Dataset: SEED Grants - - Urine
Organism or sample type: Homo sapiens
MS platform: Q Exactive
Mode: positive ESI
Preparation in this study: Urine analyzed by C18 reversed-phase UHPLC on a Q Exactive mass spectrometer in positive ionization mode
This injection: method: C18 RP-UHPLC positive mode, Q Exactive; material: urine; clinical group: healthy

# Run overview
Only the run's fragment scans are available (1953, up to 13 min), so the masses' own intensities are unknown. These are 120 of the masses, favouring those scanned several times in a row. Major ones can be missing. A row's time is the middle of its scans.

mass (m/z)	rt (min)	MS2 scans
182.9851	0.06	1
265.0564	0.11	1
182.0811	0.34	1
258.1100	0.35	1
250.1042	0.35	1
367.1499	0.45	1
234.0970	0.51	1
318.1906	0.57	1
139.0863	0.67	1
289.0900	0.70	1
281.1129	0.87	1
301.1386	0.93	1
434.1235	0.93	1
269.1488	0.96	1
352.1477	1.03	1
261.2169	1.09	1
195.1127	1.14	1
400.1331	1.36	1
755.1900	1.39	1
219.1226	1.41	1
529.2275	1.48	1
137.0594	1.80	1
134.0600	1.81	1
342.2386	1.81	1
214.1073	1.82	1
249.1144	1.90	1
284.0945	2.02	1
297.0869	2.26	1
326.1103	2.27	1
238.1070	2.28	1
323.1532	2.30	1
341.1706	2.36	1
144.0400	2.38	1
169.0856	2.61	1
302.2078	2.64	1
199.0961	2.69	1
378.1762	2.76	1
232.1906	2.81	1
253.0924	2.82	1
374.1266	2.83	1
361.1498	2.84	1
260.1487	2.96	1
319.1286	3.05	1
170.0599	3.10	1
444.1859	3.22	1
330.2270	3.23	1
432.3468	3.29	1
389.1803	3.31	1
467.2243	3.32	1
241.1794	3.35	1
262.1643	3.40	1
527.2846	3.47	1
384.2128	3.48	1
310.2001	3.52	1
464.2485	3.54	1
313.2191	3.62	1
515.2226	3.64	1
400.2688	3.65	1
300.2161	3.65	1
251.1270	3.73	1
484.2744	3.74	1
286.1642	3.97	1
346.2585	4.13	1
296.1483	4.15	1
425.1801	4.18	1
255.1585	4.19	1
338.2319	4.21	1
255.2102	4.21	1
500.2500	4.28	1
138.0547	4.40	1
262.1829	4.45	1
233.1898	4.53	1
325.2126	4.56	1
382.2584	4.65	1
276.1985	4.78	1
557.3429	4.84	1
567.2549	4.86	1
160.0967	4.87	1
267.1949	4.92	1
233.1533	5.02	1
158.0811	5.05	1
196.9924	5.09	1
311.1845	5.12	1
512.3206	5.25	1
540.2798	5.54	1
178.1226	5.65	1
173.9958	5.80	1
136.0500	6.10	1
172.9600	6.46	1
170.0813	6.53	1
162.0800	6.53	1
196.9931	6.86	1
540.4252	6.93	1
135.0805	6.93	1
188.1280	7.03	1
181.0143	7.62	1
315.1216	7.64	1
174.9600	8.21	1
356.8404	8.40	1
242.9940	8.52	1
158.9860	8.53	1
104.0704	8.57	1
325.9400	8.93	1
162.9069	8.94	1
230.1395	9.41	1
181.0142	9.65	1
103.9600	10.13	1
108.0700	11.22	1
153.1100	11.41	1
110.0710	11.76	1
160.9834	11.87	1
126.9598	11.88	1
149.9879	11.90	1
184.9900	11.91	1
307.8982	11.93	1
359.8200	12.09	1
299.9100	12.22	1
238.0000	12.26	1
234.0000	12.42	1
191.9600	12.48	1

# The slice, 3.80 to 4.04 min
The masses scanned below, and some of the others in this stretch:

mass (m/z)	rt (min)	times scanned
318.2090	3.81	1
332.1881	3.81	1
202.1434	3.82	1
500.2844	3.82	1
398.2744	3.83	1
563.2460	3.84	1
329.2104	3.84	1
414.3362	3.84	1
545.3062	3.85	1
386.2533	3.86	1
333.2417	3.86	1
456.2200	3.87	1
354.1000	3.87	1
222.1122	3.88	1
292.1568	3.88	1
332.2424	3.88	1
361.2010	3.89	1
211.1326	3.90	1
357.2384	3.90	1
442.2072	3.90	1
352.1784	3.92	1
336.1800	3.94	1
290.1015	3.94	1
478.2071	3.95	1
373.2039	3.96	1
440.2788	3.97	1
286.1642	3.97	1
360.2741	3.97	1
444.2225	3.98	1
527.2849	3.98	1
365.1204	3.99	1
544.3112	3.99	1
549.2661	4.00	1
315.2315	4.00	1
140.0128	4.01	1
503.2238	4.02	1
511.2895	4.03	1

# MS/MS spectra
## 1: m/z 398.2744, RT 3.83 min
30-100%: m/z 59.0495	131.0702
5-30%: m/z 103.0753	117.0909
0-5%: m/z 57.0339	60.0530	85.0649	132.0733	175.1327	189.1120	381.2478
Likely formula C18H36O8 ([M+NH4]+, ion C18H40NO8+). Likely class: Organooxygen compounds.
Possible structures for C18H36O8 [M+NH4]+ (probability):
  CC(O)COC(C)COC(C)COC(C)COC(C)COC(C)C(=O)O (in silico), p=20%
  CC(O)COC(C)COC(C)COC(C)C(=O)OC(C)COC(C)CO, p=3%
  none of these, p=77%
Fragment ions:
  131.0702 = C6H11O3+
  117.0909 = C6H13O2+
  103.0753 = C5H11O2+
  59.0495 = C3H7O+

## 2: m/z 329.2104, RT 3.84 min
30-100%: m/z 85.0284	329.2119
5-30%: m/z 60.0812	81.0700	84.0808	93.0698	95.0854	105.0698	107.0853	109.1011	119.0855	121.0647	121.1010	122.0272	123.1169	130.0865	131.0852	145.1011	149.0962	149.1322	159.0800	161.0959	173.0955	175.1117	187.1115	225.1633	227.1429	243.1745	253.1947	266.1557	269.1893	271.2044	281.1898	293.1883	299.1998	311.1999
Precursor ion composition C21H29O3+; no structure assigned.
Fragment ions:
  329.2119 = precursor
  311.1999 = C21H27O2+
  299.1998 = C20H27O2+
  281.1898 = C20H25O+
  271.2044 = C19H27O+
  269.1893 = C19H25O+
  253.1947 = C19H25+
  243.1745 = C17H23O+
  227.1429 = C16H19O+
  225.1633 = C17H21+
  187.1115 = C13H15O+
  175.1117 = C12H15O+
  173.0955 = C12H13O+
  161.0959 = C11H13O+
  159.0800 = C11H11O+
  149.1322 = C11H17+
  149.0962 = C10H13O+
  145.1011 = C11H13+
  131.0852 = C10H11+
  123.1169 = C9H15+
  121.1010 = C9H13+
  121.0647 = C8H9O+
  119.0855 = C9H11+
  109.1011 = C8H13+
  107.0853 = C8H11+
  105.0698 = C8H9+
  95.0854 = C7H11+
  93.0698 = C7H9+
  85.0284 = C4H5O2+
  81.0700 = C6H9+

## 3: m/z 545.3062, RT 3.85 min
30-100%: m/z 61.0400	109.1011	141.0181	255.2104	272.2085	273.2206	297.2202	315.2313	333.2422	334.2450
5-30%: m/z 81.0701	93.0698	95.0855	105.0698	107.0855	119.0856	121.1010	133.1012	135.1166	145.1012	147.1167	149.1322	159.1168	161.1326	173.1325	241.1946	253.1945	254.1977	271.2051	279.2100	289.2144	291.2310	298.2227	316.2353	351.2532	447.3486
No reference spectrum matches. Formula candidates: C26H45N2O10+ 0.29. Low-mass fragments fit 173.1325 C13H17+, 161.1326 C12H17+, 159.1168 C12H15+, 149.1322 C11H17+, 147.1167 C11H15+, 145.1012 C11H13+, 135.1166 C10H15+, 133.1012 C10H13+, 121.1010 C9H13+, 119.0856 C9H11+, 109.1011 C8H13+, 107.0855 C8H11+, 105.0698 C8H9+, 95.0855 C7H11+, 93.0698 C7H9+, 81.0701 C6H9+.

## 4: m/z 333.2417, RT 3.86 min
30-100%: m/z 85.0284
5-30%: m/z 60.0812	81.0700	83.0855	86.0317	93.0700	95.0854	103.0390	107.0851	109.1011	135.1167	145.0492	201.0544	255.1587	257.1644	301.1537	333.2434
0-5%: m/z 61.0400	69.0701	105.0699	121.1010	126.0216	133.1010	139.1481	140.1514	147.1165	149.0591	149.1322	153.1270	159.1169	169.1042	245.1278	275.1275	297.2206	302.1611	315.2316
Ion formula C21H33O3+; adduct and structure open.
Possible structures for C21H32O3 [M+H]+ (probability):
  Methoxycoronarin D, C=C1CCC2C(C)(C)CCCC2(C)C1CC=C1CC(OC)OC1=O, p=21%
  5beta-dihydrodeoxycorticosterone, CC12CCC(=O)CC1CCC1C2CCC2(C)C(C(=O)CO)CCC12, p=6%
  CC1CCC2C3C(O)CC4CC(=O)C(=CO)CC4(C)C3CCC12C, p=5%
  none of these, p=68%
Fragment ions:
  333.2434 = precursor
  297.2206 = C21H29O+
  159.1169 = C12H15+
  153.1270 = C10H17O+
  149.0591 = C9H9O2+
  139.1481 = C10H19+
  135.1167 = C10H15+
  121.1010 = C9H13+
  109.1011 = C8H13+
  107.0851 = C8H11+
  103.0390 = C4H7O3+
  95.0854 = C7H11+
  93.0700 = C7H9+
  85.0284 = C4H5O2+
  83.0855 = C6H11+
  81.0700 = C6H9+
  69.0701 = C5H9+

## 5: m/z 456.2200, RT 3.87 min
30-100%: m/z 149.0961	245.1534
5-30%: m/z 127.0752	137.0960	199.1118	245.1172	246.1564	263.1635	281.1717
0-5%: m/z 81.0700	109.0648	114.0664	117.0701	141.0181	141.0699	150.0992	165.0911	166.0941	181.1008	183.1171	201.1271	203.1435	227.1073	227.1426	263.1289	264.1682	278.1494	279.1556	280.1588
Likely formula C22H30O9 ([M+NH4]+, ion C22H34NO9+). Likely class: Organooxygen compounds.
Fragment ions:
  263.1635 = C16H23O3+
  245.1534 = C16H21O2+
  245.1172 = C15H17O3+
  201.1271 = C14H17O+
  199.1118 = C14H15O+
  149.0961 = C10H13O+
  137.0960 = C9H13O+
  127.0752 = C7H11O2+

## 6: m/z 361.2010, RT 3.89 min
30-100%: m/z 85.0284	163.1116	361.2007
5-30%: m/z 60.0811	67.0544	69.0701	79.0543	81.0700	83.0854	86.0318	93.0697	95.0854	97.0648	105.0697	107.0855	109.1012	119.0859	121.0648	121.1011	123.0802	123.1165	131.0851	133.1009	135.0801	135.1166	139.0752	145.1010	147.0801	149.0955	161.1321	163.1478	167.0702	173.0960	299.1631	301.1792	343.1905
Ion formula C21H29O5+; adduct and structure open.
Fragment ions:
  361.2007 = precursor
  343.1905 = C21H27O4+
  301.1792 = C19H25O3+
  299.1631 = C19H23O3+
  173.0960 = C12H13O+
  167.0702 = C9H11O3+
  163.1478 = C12H19+
  163.1116 = C11H15O+
  161.1321 = C12H17+
  149.0955 = C10H13O+
  147.0801 = C10H11O+
  145.1010 = C11H13+
  139.0752 = C8H11O2+
  135.1166 = C10H15+
  135.0801 = C9H11O+
  133.1009 = C10H13+
  131.0851 = C10H11+
  123.1165 = C9H15+
  123.0802 = C8H11O+
  121.1011 = C9H13+
  121.0648 = C8H9O+
  119.0859 = C9H11+
  109.1012 = C8H13+
  107.0855 = C8H11+
  105.0697 = C8H9+
  97.0648 = C6H9O+
  95.0854 = C7H11+
  93.0697 = C7H9+
  85.0284 = C4H5O2+
  83.0854 = C6H11+
  81.0700 = C6H9+
  79.0543 = C6H7+
  69.0701 = C5H9+
  67.0544 = C5H7+

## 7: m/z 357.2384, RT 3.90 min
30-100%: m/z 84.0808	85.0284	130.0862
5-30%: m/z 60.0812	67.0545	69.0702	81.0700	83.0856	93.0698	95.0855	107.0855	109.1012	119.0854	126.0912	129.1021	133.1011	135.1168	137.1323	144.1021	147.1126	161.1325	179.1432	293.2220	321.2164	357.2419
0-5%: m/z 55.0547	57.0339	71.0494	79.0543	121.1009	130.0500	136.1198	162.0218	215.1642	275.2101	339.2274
Formula only (level 4): C18H32N2O5, [M+H]+.
Fragment ions:
  357.2419 = precursor
  321.2164 = C18H29N2O3+
  293.2220 = C17H29N2O2+
  179.1432 = C12H19O+
  161.1325 = C12H17+
  147.1126 = C6H15N2O2+
  144.1021 = C7H14NO2+
  137.1323 = C10H17+
  135.1168 = C10H15+
  133.1011 = C10H13+
  130.0862 = C6H12NO2+
  130.0500 = C5H8NO3+
  129.1021 = C6H13N2O+
  126.0912 = C7H12NO+
  119.0854 = C9H11+
  109.1012 = C8H13+
  107.0855 = C8H11+
  95.0855 = C7H11+
  93.0698 = C7H9+
  85.0284 = C4H5O2+
  84.0808 = C5H10N+
  83.0856 = C6H11+
  81.0700 = C6H9+
  69.0702 = C5H9+
  67.0545 = C5H7+
  60.0812 = C3H10N+

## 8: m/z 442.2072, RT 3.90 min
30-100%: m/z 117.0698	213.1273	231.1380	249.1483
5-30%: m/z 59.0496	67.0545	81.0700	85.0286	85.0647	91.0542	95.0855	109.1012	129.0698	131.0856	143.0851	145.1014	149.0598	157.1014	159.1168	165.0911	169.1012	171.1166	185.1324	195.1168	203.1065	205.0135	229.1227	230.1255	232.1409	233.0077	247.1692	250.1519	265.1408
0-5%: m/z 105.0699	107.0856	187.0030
Likely formula C21H28O9 ([M+NH4]+, ion C21H32NO9+).
Fragment ions:
  249.1483 = C15H21O3+
  247.1692 = C16H23O2+
  231.1380 = C15H19O2+
  229.1227 = C15H17O2+
  213.1273 = C15H17O+
  203.1065 = C13H15O2+
  195.1168 = C15H15+
  185.1324 = C14H17+
  171.1166 = C13H15+
  169.1012 = C13H13+
  165.0911 = C10H13O2+
  159.1168 = C12H15+
  157.1014 = C12H13+
  149.0598 = C9H9O2+
  145.1014 = C11H13+
  143.0851 = C11H11+
  131.0856 = C10H11+
  129.0698 = C10H9+
  117.0698 = C9H9+
  109.1012 = C8H13+
  107.0856 = C8H11+
  105.0699 = C8H9+
  95.0855 = C7H11+
  91.0542 = C7H7+
  85.0647 = C5H9O+
  85.0286 = C4H5O2+
  81.0700 = C6H9+
  67.0545 = C5H7+
  59.0496 = C3H7O+

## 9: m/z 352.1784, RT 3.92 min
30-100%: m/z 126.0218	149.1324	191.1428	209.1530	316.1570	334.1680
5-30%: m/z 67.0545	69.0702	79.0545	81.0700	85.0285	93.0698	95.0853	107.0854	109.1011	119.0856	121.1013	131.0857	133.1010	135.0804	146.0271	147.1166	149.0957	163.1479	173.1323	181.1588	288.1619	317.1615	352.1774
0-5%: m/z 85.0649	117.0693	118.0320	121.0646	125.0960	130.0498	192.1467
Likely formula C15H29NO6S ([M+H]+, ion C15H30NO6S+).
Possible structures for C15H29NO6S [M+H]+ (probability):
  O=C(O)CCCCCCCCCCCC(=O)NCCS(=O)(=O)O (in silico), p=13%
  none of these, p=87%
Fragment ions:
  352.1774 = precursor
  334.1680 = C15H28NO5S+
  316.1570 = C15H26NO4S+
  288.1619 = C14H26NO3S+
  209.1530 = C13H21O2+
  191.1428 = C13H19O+
  181.1588 = C12H21O+
  173.1323 = C13H17+
  163.1479 = C12H19+
  149.1324 = C11H17+
  149.0957 = C10H13O+
  147.1166 = C11H15+
  146.0271 = C5H8NO2S+
  135.0804 = C9H11O+
  133.1010 = C10H13+
  131.0857 = C10H11+
  126.0218 = C2H8NO3S+
  121.1013 = C9H13+
  119.0856 = C9H11+
  118.0320 = C4H8NOS+
  117.0693 = C9H9+
  109.1011 = C8H13+
  107.0854 = C8H11+
  95.0853 = C7H11+
  93.0698 = C7H9+
  85.0285 = C4H5O2+
  81.0700 = C6H9+
  79.0545 = C6H7+
  69.0702 = C5H9+
  67.0545 = C5H7+

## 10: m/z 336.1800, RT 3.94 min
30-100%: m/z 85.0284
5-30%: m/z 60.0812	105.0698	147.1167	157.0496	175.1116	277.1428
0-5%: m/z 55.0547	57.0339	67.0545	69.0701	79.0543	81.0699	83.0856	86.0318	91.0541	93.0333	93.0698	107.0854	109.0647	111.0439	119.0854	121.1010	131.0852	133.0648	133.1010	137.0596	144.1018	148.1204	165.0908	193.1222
Ion formula C18H26NO5+; adduct and structure open.
Fragment ions:
  277.1428 = C16H21O4+
  175.1116 = C12H15O+
  165.0908 = C10H13O2+
  157.0496 = C7H9O4+
  147.1167 = C11H15+
  119.0854 = C9H11+
  105.0698 = C8H9+
  91.0541 = C7H7+
  85.0284 = C4H5O2+
  60.0812 = C3H10N+

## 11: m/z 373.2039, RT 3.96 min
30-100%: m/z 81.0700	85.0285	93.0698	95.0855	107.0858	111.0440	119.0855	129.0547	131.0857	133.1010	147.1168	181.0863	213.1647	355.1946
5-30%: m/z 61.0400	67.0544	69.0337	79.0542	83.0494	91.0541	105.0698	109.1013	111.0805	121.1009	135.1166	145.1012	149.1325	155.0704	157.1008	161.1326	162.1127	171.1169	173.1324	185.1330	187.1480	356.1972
The ion is best explained as C19H33O5S+.
Fragment ions:
  355.1946 = C19H31O4S+
  213.1647 = C16H21+
  187.1480 = C14H19+
  185.1330 = C14H17+
  181.0863 = C10H13O3+
  173.1324 = C13H17+
  171.1169 = C13H15+
  161.1326 = C12H17+
  157.1008 = C12H13+
  155.0704 = C8H11O3+
  149.1325 = C11H17+
  147.1168 = C11H15+
  145.1012 = C11H13+
  135.1166 = C10H15+
  133.1010 = C10H13+
  131.0857 = C10H11+
  129.0547 = C6H9O3+
  121.1009 = C9H13+
  119.0855 = C9H11+
  111.0805 = C7H11O+
  111.0440 = C6H7O2+
  109.1013 = C8H13+
  107.0858 = C8H11+
  105.0698 = C8H9+
  95.0855 = C7H11+
  93.0698 = C7H9+
  91.0541 = C7H7+
  85.0285 = C4H5O2+
  83.0494 = C5H7O+
  81.0700 = C6H9+
  79.0542 = C6H7+
  69.0337 = C4H5O+
  67.0544 = C5H7+

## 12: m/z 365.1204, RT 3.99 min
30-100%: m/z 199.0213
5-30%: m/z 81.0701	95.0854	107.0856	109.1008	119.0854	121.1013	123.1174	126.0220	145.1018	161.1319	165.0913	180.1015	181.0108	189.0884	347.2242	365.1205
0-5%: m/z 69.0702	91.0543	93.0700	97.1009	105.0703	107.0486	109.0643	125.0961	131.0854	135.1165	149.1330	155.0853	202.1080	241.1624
Likely formula C16H22O8 ([M+Na]+, ion C16H22NaO8+).
Fragment ions:
  365.1205 = precursor
  199.0213 = C6H8NaO6+
  189.0884 = C10H14NaO2+
  181.0108 = C6H6NaO5+
  165.0913 = C10H13O2+
  161.1319 = C12H17+
  149.1330 = C11H17+
  145.1018 = C11H13+
  135.1165 = C10H15+
  123.1174 = C9H15+
  121.1013 = C9H13+
  119.0854 = C9H11+
  109.1008 = C8H13+
  107.0856 = C8H11+
  95.0854 = C7H11+
  91.0543 = C7H7+
  81.0701 = C6H9+
  69.0702 = C5H9+

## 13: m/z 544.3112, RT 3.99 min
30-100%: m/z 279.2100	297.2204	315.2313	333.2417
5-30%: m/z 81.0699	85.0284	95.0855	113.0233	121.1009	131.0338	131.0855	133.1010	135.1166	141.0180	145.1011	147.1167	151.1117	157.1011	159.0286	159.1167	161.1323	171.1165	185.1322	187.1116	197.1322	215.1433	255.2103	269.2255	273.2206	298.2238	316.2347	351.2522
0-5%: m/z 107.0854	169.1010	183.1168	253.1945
Likely formula C27H42O10 ([M+NH4]+, ion C27H46NO10+). Likely class: Steroids and steroid derivatives.
Fragment ions:
  351.2522 = C21H35O4+
  333.2417 = C21H33O3+
  315.2313 = C21H31O2+
  297.2204 = C21H29O+
  279.2100 = C21H27+
  273.2206 = C19H29O+
  269.2255 = C20H29+
  255.2103 = C19H27+
  253.1945 = C19H25+
  215.1433 = C15H19O+
  197.1322 = C15H17+
  187.1116 = C13H15O+
  185.1322 = C14H17+
  183.1168 = C14H15+
  171.1165 = C13H15+
  169.1010 = C13H13+
  161.1323 = C12H17+
  159.1167 = C12H15+
  159.0286 = C6H7O5+
  157.1011 = C12H13+
  151.1117 = C10H15O+
  147.1167 = C11H15+
  145.1011 = C11H13+
  141.0180 = C6H5O4+
  135.1166 = C10H15+
  133.1010 = C10H13+
  131.0855 = C10H11+
  131.0338 = C5H7O4+
  121.1009 = C9H13+
  113.0233 = C5H5O3+
  107.0854 = C8H11+
  95.0855 = C7H11+
  85.0284 = C4H5O2+
  81.0699 = C6H9+

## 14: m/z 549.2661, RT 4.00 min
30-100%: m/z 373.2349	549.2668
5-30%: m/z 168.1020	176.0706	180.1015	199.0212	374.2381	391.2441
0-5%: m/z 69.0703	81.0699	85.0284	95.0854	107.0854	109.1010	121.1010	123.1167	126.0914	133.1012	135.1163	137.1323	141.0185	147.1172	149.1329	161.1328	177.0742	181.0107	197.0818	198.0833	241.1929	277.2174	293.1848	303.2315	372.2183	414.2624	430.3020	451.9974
Comes out with scan 13, and the two masses fit one molecule, C27H42O10, as [M+NH4]+ there and [M+Na]+ here. The ion is then C27H42NaO10+.
Fragment ions:
  549.2668 = precursor
  391.2441 = C21H36NaO5+
  373.2349 = C21H34NaO4+
  199.0212 = C6H8NaO6+
  81.0699 = C6H9+

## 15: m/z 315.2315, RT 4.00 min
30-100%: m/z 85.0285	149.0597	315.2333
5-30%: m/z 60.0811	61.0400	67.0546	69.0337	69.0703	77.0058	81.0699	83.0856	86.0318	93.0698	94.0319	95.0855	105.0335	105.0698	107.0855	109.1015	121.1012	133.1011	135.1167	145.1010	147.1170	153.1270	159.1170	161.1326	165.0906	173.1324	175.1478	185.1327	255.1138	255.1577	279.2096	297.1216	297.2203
Tentative composition C21H31O2+.
Fragment ions:
  315.2333 = precursor
  297.2203 = C21H29O+
  279.2096 = C21H27+
  185.1327 = C14H17+
  175.1478 = C13H19+
  173.1324 = C13H17+
  165.0906 = C10H13O2+
  161.1326 = C12H17+
  159.1170 = C12H15+
  153.1270 = C10H17O+
  149.0597 = C9H9O2+
  147.1170 = C11H15+
  145.1010 = C11H13+
  135.1167 = C10H15+
  133.1011 = C10H13+
  121.1012 = C9H13+
  109.1015 = C8H13+
  107.0855 = C8H11+
  105.0698 = C8H9+
  105.0335 = C7H5O+
  95.0855 = C7H11+
  93.0698 = C7H9+
  85.0285 = C4H5O2+
  83.0856 = C6H11+
  81.0699 = C6H9+
  69.0703 = C5H9+
  69.0337 = C4H5O+
  67.0546 = C5H7+

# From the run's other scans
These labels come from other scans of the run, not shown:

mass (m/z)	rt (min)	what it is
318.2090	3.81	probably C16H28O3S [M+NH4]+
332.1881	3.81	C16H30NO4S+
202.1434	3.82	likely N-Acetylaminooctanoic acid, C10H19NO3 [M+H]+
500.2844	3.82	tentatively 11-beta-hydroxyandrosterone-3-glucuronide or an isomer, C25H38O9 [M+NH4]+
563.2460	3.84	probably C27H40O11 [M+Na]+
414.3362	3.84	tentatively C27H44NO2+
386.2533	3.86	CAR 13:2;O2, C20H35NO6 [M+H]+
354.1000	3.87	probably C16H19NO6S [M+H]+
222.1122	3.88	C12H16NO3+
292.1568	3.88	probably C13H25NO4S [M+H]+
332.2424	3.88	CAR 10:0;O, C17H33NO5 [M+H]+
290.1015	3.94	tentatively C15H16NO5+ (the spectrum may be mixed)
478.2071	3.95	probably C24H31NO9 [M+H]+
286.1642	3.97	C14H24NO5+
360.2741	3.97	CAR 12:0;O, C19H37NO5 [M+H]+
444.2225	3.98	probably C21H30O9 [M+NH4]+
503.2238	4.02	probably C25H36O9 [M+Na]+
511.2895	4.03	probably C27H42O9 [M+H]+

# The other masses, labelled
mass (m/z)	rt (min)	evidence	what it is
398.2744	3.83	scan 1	probably C18H36O8 [M+NH4]+
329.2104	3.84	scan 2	C21H29O3+
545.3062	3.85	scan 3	no label
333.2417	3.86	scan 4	C21H33O3+
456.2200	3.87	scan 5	probably C22H30O9 [M+NH4]+
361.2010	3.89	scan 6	C21H29O5+
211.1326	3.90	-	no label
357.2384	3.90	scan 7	probably C18H32N2O5 [M+H]+
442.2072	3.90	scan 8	probably C21H28O9 [M+NH4]+
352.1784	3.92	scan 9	probably C15H29NO6S [M+H]+
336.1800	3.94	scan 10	C18H26NO5+
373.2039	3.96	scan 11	C19H33O5S+
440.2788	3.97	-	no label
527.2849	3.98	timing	probably [M+H]+ of the molecule that gives 544.3112 (C27H42O10)
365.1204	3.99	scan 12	probably C16H22O8 [M+Na]+
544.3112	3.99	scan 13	probably C27H42O10 [M+NH4]+
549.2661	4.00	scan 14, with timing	probably [M+Na]+ of the molecule that gives 544.3112 (C27H42O10)
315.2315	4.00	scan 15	tentatively C21H31O2+
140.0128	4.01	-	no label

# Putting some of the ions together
- At 3.99 min, 3 masses probably come from one molecule, C27H42O10: 544.3112 [M+NH4]+, 527.2849 [M+H]+ and 549.2661 [M+Na]+.